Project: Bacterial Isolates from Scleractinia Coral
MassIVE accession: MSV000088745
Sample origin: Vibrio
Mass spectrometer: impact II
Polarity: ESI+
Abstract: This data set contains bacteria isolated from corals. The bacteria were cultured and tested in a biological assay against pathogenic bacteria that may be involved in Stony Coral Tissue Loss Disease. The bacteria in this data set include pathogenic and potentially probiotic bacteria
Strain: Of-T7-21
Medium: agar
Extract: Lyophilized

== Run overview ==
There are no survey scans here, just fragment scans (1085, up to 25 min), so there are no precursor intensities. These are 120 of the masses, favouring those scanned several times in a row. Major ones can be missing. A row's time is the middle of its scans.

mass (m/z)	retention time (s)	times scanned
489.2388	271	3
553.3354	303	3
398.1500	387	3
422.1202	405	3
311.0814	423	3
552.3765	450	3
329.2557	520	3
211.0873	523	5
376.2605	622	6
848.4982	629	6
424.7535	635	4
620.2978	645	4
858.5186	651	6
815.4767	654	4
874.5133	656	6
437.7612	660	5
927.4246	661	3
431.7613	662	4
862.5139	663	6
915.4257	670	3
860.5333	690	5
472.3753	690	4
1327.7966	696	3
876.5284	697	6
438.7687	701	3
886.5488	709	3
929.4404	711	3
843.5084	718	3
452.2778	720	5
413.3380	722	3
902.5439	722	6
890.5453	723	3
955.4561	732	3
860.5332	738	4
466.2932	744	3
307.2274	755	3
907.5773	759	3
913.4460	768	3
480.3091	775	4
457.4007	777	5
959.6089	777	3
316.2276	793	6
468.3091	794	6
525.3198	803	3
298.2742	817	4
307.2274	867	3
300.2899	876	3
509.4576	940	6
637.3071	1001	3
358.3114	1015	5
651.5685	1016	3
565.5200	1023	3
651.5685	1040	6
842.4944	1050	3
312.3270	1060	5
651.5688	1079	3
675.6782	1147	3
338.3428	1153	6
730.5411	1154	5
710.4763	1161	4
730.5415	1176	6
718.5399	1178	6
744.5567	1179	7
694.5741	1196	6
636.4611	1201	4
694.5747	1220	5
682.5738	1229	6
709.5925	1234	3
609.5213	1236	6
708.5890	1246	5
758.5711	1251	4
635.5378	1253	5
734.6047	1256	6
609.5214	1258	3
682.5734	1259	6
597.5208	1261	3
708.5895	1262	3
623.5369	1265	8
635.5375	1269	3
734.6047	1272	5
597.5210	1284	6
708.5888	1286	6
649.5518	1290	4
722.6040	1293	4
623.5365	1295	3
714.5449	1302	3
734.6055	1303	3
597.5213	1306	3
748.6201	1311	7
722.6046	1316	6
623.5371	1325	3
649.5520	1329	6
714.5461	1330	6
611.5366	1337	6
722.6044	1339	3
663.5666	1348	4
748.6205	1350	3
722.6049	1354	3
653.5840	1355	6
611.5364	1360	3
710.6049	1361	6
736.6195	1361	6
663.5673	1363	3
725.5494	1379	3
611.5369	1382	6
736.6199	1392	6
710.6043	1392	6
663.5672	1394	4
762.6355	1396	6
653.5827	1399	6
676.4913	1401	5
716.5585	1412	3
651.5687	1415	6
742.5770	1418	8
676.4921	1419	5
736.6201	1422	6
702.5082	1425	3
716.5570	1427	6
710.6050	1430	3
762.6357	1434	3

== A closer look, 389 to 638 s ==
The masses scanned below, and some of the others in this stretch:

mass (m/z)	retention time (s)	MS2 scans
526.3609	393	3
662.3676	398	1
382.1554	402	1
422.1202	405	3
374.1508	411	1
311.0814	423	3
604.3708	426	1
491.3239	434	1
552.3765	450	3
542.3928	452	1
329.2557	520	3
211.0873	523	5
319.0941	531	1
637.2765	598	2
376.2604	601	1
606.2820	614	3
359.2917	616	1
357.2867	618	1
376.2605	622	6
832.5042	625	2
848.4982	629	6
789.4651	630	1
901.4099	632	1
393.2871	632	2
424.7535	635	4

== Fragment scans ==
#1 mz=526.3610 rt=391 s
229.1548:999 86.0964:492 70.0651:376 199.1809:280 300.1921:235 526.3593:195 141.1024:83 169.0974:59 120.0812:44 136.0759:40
Ion C26H48N5O6+, likely [M+H]+ of C26H47N5O6; structure open. Confidence 0.98. Class: Polypeptides.
Peak formulas, by exact mass: 70.0651 C4H8N+; 86.0964 C5H12N+; 120.0812 C8H10N+; 136.0759 C8H10NO+; 141.1024 C7H13N2O+; 169.0974 C8H13N2O2+; 199.1809 C11H23N2O+; 229.1548 C11H21N2O3+; 300.1921 C14H26N3O4+; 526.3593 C26H48N5O6+ precursor

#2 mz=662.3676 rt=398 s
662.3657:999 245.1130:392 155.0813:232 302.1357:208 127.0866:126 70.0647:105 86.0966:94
By mass alone: 155.0813 C7H11N2O2+, 127.0866 C6H11N2O+, 86.0966 C5H12N+, 70.0647 C4H8N+. Often a marker: 86.0966 (leucine or isoleucine immonium), 70.0647 (proline immonium); isomers are possible.

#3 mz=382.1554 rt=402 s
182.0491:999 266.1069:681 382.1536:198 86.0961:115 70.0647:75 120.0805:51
Ion C16H24N5O4S+, likely [M+H]+ of C16H23N5O4S; structure open. Confidence 0.92. Class: Purine nucleosides.
Peak formulas, by exact mass: 70.0647 C4H8N+; 86.0961 C5H12N+; 120.0805 C8H10N+; 182.0491 C6H8N5S+; 266.1069 C11H16N5OS+; 382.1536 C16H24N5O4S+ precursor
Chance of each structure for C16H23N5O4S [M+H]+: CSc1nc(NCC=C(C)CO)c2ncn(C3CC(O)C(CO)O3)c2n1 (in silico) (20%); other (80%)

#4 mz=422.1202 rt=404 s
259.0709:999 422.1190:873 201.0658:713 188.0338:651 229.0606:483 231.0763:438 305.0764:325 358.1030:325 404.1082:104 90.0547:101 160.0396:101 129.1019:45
Ion C18H20N3O9+, likely [M+H]+ of C18H19N3O9; structure open. Confidence 0.73.
Peak formulas, by exact mass: 90.0547 C3H8NO2+; 129.1019 C6H13N2O+; 160.0396 C9H6NO2+; 188.0338 C10H6NO3+; 201.0658 C11H9N2O2+; 229.0606 C12H9N2O3+; 231.0763 C12H11N2O3+; 259.0709 C13H11N2O4+; 305.0764 C14H13N2O6+; 358.1030 C17H16N3O6+ (CH2O2 + H2O lost); 404.1082 C18H18N3O8+ (H2O lost); 422.1190 C18H20N3O9+ precursor

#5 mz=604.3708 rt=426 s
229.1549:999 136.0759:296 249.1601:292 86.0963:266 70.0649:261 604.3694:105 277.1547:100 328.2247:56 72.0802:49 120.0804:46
Tentatively CCC(C)C(NC(=O)C(N)Cc1ccc(O)cc1)C(=O)NC(C(=O)N1CCCC1C(=O)NC(CC(C)C)C(=O)O)C(C)C or a related isomer (C31H49N5O7, [M+H]+). Confidence 0.52. Class: Polypeptides.
Peak formulas, by exact mass: 70.0649 C4H8N+; 72.0802 C4H10N+; 86.0963 C5H12N+; 120.0804 C8H10N+; 136.0759 C8H10NO+; 229.1549 C11H21N2O3+; 249.1601 C14H21N2O2+; 277.1547 C15H21N2O3+; 604.3694 C31H50N5O7+ precursor
Chance of each structure for C31H49N5O7 [M+H]+: CCC(C)C(NC(=O)C(N)Cc1ccc(O)cc1)C(=O)NC(C(=O)N1CCCC1C(=O)NC(CC(C)C)C(=O)O)C(C)C (10%); other (90%)

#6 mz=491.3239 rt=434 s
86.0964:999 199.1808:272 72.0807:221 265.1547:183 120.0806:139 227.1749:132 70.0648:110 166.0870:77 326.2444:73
Ion C26H43N4O5+, likely [M+H]+ of C26H42N4O5; structure open. Confidence 1.00. Class: Polypeptides.
Peak formulas, by exact mass: 70.0648 C4H8N+; 72.0807 C4H10N+; 86.0964 C5H12N+; 120.0806 C8H10N+; 166.0870 C9H12NO2+; 199.1808 C11H23N2O+; 227.1749 C12H23N2O2+; 265.1547 C14H21N2O3+; 326.2444 C17H32N3O3+
Chance of each structure for C26H42N4O5 [M+H]+: CC(C)CC(N)C(=O)NC(CC(C)C)C(=O)NC(C(=O)NC(Cc1ccccc1)C(=O)O)C(C)C (13%); CCC(C)C(NC(=O)C(N)CC(C)C)C(=O)NC(C(=O)NC(Cc1ccccc1)C(=O)O)C(C)C (in silico) (3%); other (84%)

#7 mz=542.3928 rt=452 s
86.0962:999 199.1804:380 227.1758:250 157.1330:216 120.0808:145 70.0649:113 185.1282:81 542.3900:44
The ion is C27H52N5O6+. Confidence 1.00.
Peak formulas, by exact mass: 70.0649 C4H8N+; 86.0962 C5H12N+; 120.0808 C8H10N+; 157.1330 C8H17N2O+; 185.1282 C9H17N2O2+; 199.1804 C11H23N2O+; 227.1758 C12H23N2O2+; 542.3900 C27H52N5O6+ precursor

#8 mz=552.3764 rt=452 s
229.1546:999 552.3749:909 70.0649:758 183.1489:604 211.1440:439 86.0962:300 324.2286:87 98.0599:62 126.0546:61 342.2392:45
Ion C28H50N5O6+, likely [M+H]+ of C28H49N5O6; structure open. Confidence 0.99. Class: Carboxylic acids and derivatives.
Peak formulas, by exact mass: 70.0649 C4H8N+; 86.0962 C5H12N+; 98.0599 C5H8NO+; 126.0546 C6H8NO2+; 183.1489 C10H19N2O+; 211.1440 C11H19N2O2+; 229.1546 C11H21N2O3+; 324.2286 C17H30N3O3+; 342.2392 C17H32N3O4+; 552.3749 C28H50N5O6+ precursor
Chance of each structure for C28H49N5O6 [M+H]+: CC(C)CC(N)C(=O)N1CCCC1C(=O)NC(CC(C)C)C(=O)N1CCCC1C(=O)NC(CC(C)C)C(=O)O (22%); CCC(C)C(N)C(=O)N1CCCC1C(=O)NC(C(=O)N1CCCC1C(=O)NC(C(=O)O)C(C)CC)C(C)CC (in silico) (14%); other (64%)

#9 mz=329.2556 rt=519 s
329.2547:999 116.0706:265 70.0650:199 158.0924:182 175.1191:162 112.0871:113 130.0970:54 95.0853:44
Ion C16H33N4O3+, likely [M+H]+ of C16H32N4O3; structure open. Confidence 0.99. Class: Carboxylic acids and derivatives.
Peak formulas, by exact mass: 70.0650 C4H8N+; 95.0853 C7H11+; 112.0871 C5H10N3+; 116.0706 C5H10NO2+; 130.0970 C5H12N3O+; 158.0924 C6H12N3O2+; 175.1191 C6H15N4O2+; 329.2547 C16H33N4O3+ precursor

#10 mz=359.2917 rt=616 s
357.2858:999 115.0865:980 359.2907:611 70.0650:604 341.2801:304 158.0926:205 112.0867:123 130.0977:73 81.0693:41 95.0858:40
The ion is C19H39N2O4+. Confidence 1.00. Class: Carboxylic acids and derivatives.
Peak formulas, by exact mass: 70.0650 C4H8N+; 81.0693 C6H9+; 95.0858 C7H11+; 115.0865 C5H11N2O+; 341.2801 C19H37N2O3+ (H2O lost)

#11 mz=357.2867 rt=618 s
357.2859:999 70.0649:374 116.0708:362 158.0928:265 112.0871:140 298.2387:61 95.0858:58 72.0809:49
Tentative: Arg-C12:0 (C18H36N4O3, [M+H]+), CCCCCCCCCCCC(=O)NC(CCCN=C(N)N)C(=O)O, or a close isomer. The spectrum does not place double bonds or branches. Class: Organic acids and derivatives / Carboxylic acids and derivatives.
Peak formulas, by exact mass: 70.0649 C4H8N+; 72.0809 C4H10N+; 95.0858 C7H11+; 112.0871 C5H10N3+; 116.0708 C5H10NO2+; 158.0928 C6H12N3O2+; 357.2859 C18H37N4O3+ precursor

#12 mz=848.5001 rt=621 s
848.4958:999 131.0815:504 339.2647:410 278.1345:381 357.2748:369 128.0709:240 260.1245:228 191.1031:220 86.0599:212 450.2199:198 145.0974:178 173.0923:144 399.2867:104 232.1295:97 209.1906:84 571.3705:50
Ion C38H70N7O14+, likely [M+H]+ of C38H69N7O14; structure open. Confidence 0.89.
Peak formulas, by exact mass: 86.0599 C4H8NO+; 128.0709 C6H10NO2+; 131.0815 C5H11N2O2+; 145.0974 C6H13N2O2+; 173.0923 C7H13N2O3+; 209.1906 C14H25O+; 278.1345 C10H20N3O6+; 339.2647 C19H35N2O3+; 399.2867 C22H35N6O+; 571.3705 C28H51N4O8+; 848.4958 C38H70N7O14+ precursor
Chance of each structure for C38H69N7O14 [M+H]+: CCCCCCCCCCCC(O)CC(=O)NC(CCCN(O)C(C)=O)C(=O)NC(CCCN(O)C(C)=O)C(=O)NC(CO)C(=O)NC(CCCN(O)C(C)=O)C(=O)O (in silico) (20%); other (80%)

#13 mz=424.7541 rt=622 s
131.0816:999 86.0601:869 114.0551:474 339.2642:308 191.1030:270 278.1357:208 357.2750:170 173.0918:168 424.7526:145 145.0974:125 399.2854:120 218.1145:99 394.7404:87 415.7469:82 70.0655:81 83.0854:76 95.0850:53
By mass alone: 173.0918 C7H13N2O3+, 145.0974 C6H13N2O2+, 131.0816 C5H11N2O2+, 114.0551 C5H8NO2+, 95.0850 C7H11+, 86.0601 C4H8NO+, 83.0854 C6H11+, 70.0655 C4H8N+.

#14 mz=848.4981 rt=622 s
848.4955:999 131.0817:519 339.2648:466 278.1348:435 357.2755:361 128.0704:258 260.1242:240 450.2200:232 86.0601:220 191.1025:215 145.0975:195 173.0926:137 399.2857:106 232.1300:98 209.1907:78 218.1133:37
Ion C38H70N7O14+, likely [M+H]+ of C38H69N7O14; structure open. Confidence 0.89.
Peak formulas, by exact mass: 86.0601 C4H8NO+; 128.0704 C6H10NO2+; 131.0817 C5H11N2O2+; 145.0975 C6H13N2O2+; 173.0926 C7H13N2O3+; 191.1025 C7H15N2O4+; 209.1907 C14H25O+; 218.1133 C8H16N3O4+; 232.1300 C10H14N7+; 339.2648 C19H35N2O3+; 848.4955 C38H70N7O14+ precursor
Chance of each structure for C38H69N7O14 [M+H]+: CCCCCCCCCCCC(O)CC(=O)NC(CCCN(O)C(C)=O)C(=O)NC(CCCN(O)C(C)=O)C(=O)NC(CO)C(=O)NC(CCCN(O)C(C)=O)C(=O)O (in silico) (20%); other (80%)

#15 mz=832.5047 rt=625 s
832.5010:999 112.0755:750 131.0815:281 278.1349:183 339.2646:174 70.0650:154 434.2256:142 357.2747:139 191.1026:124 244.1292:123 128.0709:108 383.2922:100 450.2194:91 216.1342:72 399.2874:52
Tentatively CCCCCCCCCCCCCC(=O)NC(CCCN(O)C(C)=O)C(=O)NC(CCCN(O)C(C)=O)C(=O)NC(CO)C(=O)NC(CCCN(O)C(C)=O)C(=O)O or a related isomer (C38H69N7O13, [M+H]+). Confidence 0.56. Class: Carboxylic acids and derivatives.
Peak formulas, by exact mass: 70.0650 C4H8N+; 112.0755 C6H10NO+; 128.0709 C6H10NO2+; 131.0815 C5H11N2O2+; 191.1026 C7H15N2O4+; 216.1342 C9H18N3O3+; 244.1292 C10H18N3O4+; 339.2646 C19H35N2O3+; 383.2922 C22H35N6+; 450.2194 C17H32N5O9+; 832.5010 C38H70N7O13+ precursor

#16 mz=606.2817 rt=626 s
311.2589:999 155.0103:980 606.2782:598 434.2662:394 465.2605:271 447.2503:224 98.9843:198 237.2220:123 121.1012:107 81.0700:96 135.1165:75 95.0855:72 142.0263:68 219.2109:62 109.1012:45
Mass differences fit C2H8NO4P to 465.2605. By mass alone: 135.1165 C10H15+, 121.1012 C9H13+, 95.0855 C7H11+, 81.0700 C6H9+.

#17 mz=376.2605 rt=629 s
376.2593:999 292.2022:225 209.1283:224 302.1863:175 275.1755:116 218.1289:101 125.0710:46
[M+H]+ of C21H33N3O3; best candidate, uncertain: CC(C)(C)C(=O)Nc1cc(NC(=O)C(C)(C)C)cc(NC(=O)C(C)(C)C)c1. Confidence 0.68. Class: Benzene and substituted derivatives.
Peak formulas, by exact mass: 125.0710 C6H9N2O+; 209.1283 C11H17N2O2+; 218.1289 C12H16N3O+; 275.1755 C16H23N2O2+; 292.2022 C16H26N3O2+ (C5H8O lost); 302.1863 C17H24N3O2+ (C4H10O lost); 376.2593 C21H34N3O3+ precursor
Chance of each structure for C21H33N3O3 [M+H]+: CC(C)(C)C(=O)Nc1cc(NC(=O)C(C)(C)C)cc(NC(=O)C(C)(C)C)c1 (68%); other (32%)

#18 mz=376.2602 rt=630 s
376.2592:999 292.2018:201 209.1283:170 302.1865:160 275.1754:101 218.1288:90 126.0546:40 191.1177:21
The ion is C21H34N3O3+. Confidence 0.94. Class: Benzene and substituted derivatives.
Peak formulas, by exact mass: 126.0546 C6H8NO2+; 191.1177 C11H15N2O+; 209.1283 C11H17N2O2+; 218.1288 C12H16N3O+; 275.1754 C16H23N2O2+; 292.2018 C16H26N3O2+ (C5H8O lost); 302.1865 C17H24N3O2+ (C4H10O lost); 376.2592 C21H34N3O3+ precursor

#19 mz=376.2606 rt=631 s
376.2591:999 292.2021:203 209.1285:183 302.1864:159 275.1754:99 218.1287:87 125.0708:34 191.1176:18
[M+H]+ of C21H33N3O3; best candidate, uncertain: CC(C)(C)C(=O)Nc1cc(NC(=O)C(C)(C)C)cc(NC(=O)C(C)(C)C)c1. Confidence 0.69. Class: Benzene and substituted derivatives.
Peak formulas, by exact mass: 125.0708 C6H9N2O+; 191.1176 C11H15N2O+; 209.1285 C11H17N2O2+; 218.1287 C12H16N3O+; 275.1754 C16H23N2O2+; 292.2021 C16H26N3O2+ (C5H8O lost); 302.1864 C17H24N3O2+ (C4H10O lost); 376.2591 C21H34N3O3+ precursor
Chance of each structure for C21H33N3O3 [M+H]+: CC(C)(C)C(=O)Nc1cc(NC(=O)C(C)(C)C)cc(NC(=O)C(C)(C)C)c1 (69%); other (31%)

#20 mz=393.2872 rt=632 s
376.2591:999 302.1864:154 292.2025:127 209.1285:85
[M+NH4]+ of C21H33N3O3; best candidate, uncertain: CC(C)(C)C(=O)Nc1cc(NC(=O)C(C)(C)C)cc(NC(=O)C(C)(C)C)c1. Confidence 0.65. Class: Benzene and substituted derivatives.
Peak formulas, by exact mass: 209.1285 C11H17N2O2+; 292.2025 C16H26N3O2+; 302.1864 C19H26O3+•; 376.2591 C21H34N3O3+ (NH3 lost)
Chance of each structure for C21H33N3O3 [M+NH4]+: CC(C)(C)C(=O)Nc1cc(NC(=O)C(C)(C)C)cc(NC(=O)C(C)(C)C)c1 (65%); N-[3,5-bis(2-methylbutanoylamino)phenyl]-2-methylbutanamide, CCC(C)C(=O)Nc1cc(NC(=O)C(C)CC)cc(NC(=O)C(C)CC)c1 (5%); other (30%)

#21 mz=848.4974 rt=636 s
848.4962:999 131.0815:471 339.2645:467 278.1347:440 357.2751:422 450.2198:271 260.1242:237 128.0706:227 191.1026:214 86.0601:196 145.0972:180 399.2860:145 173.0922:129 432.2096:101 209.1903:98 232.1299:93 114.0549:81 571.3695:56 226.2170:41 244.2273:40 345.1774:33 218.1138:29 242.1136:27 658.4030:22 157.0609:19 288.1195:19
Ion C38H70N7O14+, likely [M+H]+ of C38H69N7O14; structure open. Confidence 0.90.
Peak formulas, by exact mass: 86.0601 C4H8NO+; 114.0549 C5H8NO2+; 128.0706 C6H10NO2+; 131.0815 C5H11N2O2+; 145.0972 C6H13N2O2+; 157.0609 C6H9N2O3+; 173.0922 C7H13N2O3+; 191.1026 C7H15N2O4+; 209.1903 C14H25O+; 226.2170 C14H28NO+; 242.1136 C10H16N3O4+; 244.2273 C14H30NO2+; 260.1242 C10H18N3O5+; 339.2645 C19H35N2O3+; 345.1774 C14H25N4O6+; 848.4962 C38H70N7O14+ precursor
Chance of each structure for C38H69N7O14 [M+H]+: CCCCCCCCCCCC(O)CC(=O)NC(CCCN(O)C(C)=O)C(=O)NC(CCCN(O)C(C)=O)C(=O)NC(CO)C(=O)NC(CCCN(O)C(C)=O)C(=O)O (in silico) (20%); other (80%)

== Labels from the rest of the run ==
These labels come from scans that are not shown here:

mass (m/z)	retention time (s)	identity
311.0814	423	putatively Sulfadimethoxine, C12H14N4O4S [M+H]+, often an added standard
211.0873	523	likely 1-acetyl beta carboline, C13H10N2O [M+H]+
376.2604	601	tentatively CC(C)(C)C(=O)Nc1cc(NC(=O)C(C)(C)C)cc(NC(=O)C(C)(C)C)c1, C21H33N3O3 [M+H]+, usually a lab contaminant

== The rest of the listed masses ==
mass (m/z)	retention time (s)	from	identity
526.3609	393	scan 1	probably C26H47N5O6 [M+H]+
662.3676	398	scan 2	unknown
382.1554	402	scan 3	probably C16H23N5O4S [M+H]+
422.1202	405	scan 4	probably C18H19N3O9 [M+H]+
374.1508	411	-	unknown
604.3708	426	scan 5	tentatively CCC(C)C(NC(=O)C(N)Cc1ccc(O)cc1)C(=O)NC(C(=O)N1CCCC1C(=O)NC(CC(C)C)C(=O)O)C(C)C or an isomer, C31H49N5O7 [M+H]+
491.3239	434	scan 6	probably C26H42N4O5 [M+H]+
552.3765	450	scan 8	probably C28H49N5O6 [M+H]+
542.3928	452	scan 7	C27H52N5O6+
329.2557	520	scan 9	probably C16H32N4O3 [M+H]+
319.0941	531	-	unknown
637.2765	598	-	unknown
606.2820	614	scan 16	unknown
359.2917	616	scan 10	C19H39N2O4+
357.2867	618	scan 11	tentatively Arg-C12:0 or an isomer, C18H36N4O3 [M+H]+
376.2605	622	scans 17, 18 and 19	tentatively CC(C)(C)C(=O)Nc1cc(NC(=O)C(C)(C)C)cc(NC(=O)C(C)(C)C)c1, C21H33N3O3 [M+H]+, usually a lab contaminant
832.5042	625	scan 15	tentatively CCCCCCCCCCCCCC(=O)NC(CCCN(O)C(C)=O)C(=O)NC(CCCN(O)C(C)=O)C(=O)NC(CO)C(=O)NC(CCCN(O)C(C)=O)C(=O)O or an isomer, C38H69N7O13 [M+H]+
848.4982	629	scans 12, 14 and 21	probably C38H69N7O14 [M+H]+
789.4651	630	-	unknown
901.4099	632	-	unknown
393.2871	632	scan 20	tentatively CC(C)(C)C(=O)Nc1cc(NC(=O)C(C)(C)C)cc(NC(=O)C(C)(C)C)c1, C21H33N3O3 [M+NH4]+, usually a lab contaminant
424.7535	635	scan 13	unknown